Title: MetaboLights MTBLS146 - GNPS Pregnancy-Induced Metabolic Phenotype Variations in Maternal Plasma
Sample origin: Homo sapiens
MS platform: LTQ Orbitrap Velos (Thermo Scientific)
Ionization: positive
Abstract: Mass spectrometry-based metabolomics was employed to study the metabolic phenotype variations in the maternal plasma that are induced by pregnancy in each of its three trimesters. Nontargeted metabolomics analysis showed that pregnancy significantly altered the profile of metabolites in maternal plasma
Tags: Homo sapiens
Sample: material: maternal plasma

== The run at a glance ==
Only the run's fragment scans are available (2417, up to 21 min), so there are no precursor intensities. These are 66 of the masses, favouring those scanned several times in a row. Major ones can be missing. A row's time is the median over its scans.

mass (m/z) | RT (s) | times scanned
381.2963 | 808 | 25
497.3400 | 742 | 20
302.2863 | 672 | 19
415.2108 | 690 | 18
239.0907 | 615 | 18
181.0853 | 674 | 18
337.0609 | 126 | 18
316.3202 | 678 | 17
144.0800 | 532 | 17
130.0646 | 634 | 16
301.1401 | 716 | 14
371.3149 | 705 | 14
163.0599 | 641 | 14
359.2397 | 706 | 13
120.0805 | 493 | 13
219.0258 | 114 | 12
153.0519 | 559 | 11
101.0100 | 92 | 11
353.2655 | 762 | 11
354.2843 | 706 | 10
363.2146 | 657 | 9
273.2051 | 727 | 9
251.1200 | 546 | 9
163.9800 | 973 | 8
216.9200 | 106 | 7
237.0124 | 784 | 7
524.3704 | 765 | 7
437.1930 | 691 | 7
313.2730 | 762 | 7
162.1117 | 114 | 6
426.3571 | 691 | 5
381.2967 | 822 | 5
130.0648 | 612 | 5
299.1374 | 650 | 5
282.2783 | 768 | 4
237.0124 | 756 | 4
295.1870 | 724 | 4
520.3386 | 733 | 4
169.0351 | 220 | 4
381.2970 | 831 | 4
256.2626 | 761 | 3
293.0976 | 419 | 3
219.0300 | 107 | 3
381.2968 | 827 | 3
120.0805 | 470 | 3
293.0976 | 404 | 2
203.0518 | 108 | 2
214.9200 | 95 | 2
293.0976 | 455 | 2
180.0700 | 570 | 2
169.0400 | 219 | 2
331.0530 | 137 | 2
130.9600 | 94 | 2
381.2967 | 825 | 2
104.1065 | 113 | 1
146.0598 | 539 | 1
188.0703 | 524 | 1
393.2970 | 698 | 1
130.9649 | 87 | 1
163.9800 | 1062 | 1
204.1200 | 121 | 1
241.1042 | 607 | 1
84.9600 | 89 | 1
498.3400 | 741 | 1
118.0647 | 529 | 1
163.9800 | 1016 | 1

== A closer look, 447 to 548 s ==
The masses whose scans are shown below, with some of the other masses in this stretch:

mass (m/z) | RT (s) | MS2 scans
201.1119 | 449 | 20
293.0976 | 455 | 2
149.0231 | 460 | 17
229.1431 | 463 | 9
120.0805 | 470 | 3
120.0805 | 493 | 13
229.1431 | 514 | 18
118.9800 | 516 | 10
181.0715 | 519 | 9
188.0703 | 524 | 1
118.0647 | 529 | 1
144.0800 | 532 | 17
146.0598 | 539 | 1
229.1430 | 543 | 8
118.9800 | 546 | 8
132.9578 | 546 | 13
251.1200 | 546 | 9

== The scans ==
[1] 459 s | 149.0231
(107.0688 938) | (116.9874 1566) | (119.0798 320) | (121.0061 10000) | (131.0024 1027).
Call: Ion formula probably C8H5O3+. A better scan would help confirm this. Much of the strong signal is not assigned to this ion.

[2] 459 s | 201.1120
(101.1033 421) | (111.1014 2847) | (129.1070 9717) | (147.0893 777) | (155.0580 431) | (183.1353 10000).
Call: Ion formula probably C10H17O4+. A better scan would help confirm this. Much of the strong signal is not assigned to this ion.

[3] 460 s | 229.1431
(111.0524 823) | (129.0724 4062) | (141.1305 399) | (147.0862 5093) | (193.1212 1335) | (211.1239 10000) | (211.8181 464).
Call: Ion formula C12H21O4+; adduct and structure open. A better scan would help confirm this. Much of the strong signal is not assigned to this ion.

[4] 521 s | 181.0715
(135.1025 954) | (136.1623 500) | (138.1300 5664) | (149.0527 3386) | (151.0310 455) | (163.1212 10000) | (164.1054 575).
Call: Ion formula probably C7H9N4O2+. A better scan would help confirm this. Much of the strong signal is not assigned to this ion.

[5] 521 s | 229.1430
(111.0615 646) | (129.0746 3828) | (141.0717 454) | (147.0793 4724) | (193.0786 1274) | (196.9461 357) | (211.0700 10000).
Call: Ion formula C12H21O4+; adduct and structure open. A better scan would help confirm this. Much of the strong signal is not assigned to this ion.

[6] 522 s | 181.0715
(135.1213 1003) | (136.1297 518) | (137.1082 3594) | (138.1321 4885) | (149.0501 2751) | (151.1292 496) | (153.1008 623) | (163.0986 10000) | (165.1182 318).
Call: Ion formula C7H9N4O2+; adduct and structure open. A better scan would help confirm this. Much of the strong signal is not assigned to this ion.

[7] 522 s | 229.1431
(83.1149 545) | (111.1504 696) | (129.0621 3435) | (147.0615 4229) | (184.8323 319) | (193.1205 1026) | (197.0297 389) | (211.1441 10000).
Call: Ion formula probably C12H21O4+. A better scan would help confirm this. Much of the strong signal is not assigned to this ion.

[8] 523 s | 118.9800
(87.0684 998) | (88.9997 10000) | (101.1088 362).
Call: Reads as inorganic or metal-containing ion. A better scan would help confirm this.

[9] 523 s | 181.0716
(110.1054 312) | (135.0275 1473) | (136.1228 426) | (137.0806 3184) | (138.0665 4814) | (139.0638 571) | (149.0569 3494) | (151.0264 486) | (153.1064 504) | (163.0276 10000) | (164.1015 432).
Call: Ion formula probably C7H9N4O2+.

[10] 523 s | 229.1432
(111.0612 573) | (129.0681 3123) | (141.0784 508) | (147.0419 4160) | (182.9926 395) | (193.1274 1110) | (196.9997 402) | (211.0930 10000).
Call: Ion formula probably C12H21O4+. A better scan would help confirm this. Much of the strong signal is not assigned to this ion.

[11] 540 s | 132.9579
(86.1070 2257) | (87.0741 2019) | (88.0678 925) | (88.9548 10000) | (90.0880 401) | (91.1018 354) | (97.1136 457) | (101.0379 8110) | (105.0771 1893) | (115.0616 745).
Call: Reads as inorganic or metal-containing ion. A better scan would help confirm this.

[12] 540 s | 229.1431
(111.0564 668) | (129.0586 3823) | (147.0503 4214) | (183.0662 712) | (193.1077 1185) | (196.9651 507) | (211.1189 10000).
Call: Ion formula probably C12H21O4+. A better scan would help confirm this. Much of the strong signal is not assigned to this ion.

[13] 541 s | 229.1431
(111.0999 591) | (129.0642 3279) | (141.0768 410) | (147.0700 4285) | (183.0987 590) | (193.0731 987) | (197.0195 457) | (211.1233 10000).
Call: Ion formula probably C12H21O4+. A better scan would help confirm this. Much of the strong signal is not assigned to this ion.

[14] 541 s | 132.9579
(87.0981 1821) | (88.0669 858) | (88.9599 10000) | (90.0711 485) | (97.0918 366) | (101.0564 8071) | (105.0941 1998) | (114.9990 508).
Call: Reads as inorganic or metal-containing ion. A better scan would help confirm this.

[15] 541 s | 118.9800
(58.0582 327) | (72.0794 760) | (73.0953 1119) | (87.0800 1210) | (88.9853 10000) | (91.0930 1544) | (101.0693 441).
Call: Reads as inorganic or metal-containing ion. A better scan would help confirm this.

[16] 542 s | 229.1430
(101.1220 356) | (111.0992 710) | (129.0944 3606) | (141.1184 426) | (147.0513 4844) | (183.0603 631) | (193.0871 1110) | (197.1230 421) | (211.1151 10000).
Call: Ion formula probably C12H21O4+. A better scan would help confirm this. Much of the strong signal is not assigned to this ion.

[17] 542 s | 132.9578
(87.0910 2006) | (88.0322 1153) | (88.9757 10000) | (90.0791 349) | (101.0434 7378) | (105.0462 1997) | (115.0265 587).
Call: Reads as inorganic or metal-containing ion. A better scan would help confirm this.

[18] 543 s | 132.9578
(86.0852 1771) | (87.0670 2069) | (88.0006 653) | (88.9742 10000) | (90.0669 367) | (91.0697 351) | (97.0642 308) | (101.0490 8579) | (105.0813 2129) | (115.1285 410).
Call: Reads as inorganic or metal-containing ion. A better scan would help confirm this.

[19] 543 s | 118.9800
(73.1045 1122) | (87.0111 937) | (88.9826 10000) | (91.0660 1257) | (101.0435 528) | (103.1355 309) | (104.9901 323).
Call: Reads as inorganic or metal-containing ion. A better scan would help confirm this.

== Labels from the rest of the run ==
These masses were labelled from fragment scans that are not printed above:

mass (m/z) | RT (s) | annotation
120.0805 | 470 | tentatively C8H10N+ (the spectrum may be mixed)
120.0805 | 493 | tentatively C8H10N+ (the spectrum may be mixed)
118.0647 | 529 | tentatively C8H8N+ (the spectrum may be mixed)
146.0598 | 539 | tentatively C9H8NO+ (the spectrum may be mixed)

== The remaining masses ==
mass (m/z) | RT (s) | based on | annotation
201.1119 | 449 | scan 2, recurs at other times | tentatively C10H17O4+ (the spectrum may be mixed) (perhaps background, or a peak's tail)
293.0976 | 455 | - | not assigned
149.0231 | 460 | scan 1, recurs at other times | tentatively C8H5O3+ (the spectrum may be mixed) (perhaps background, or a peak's tail)
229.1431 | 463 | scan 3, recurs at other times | probably C12H21O4+ (the spectrum may be mixed) (perhaps background, or a peak's tail)
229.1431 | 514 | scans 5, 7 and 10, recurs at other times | probably C12H21O4+ (the spectrum may be mixed) (perhaps background, or a peak's tail)
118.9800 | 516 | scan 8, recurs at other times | probably an inorganic or metal-containing ion (perhaps background, or a peak's tail)
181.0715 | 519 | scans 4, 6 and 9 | tentatively C7H9N4O2+ (the spectrum may be mixed)
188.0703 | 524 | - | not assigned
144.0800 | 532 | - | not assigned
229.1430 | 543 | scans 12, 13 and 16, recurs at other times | tentatively C12H21O4+ (the spectrum may be mixed) (perhaps background, or a peak's tail)
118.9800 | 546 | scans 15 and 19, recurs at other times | probably an inorganic or metal-containing ion (perhaps background, or a peak's tail)
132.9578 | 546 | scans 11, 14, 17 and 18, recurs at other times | probably an inorganic or metal-containing ion (perhaps background, or a peak's tail)
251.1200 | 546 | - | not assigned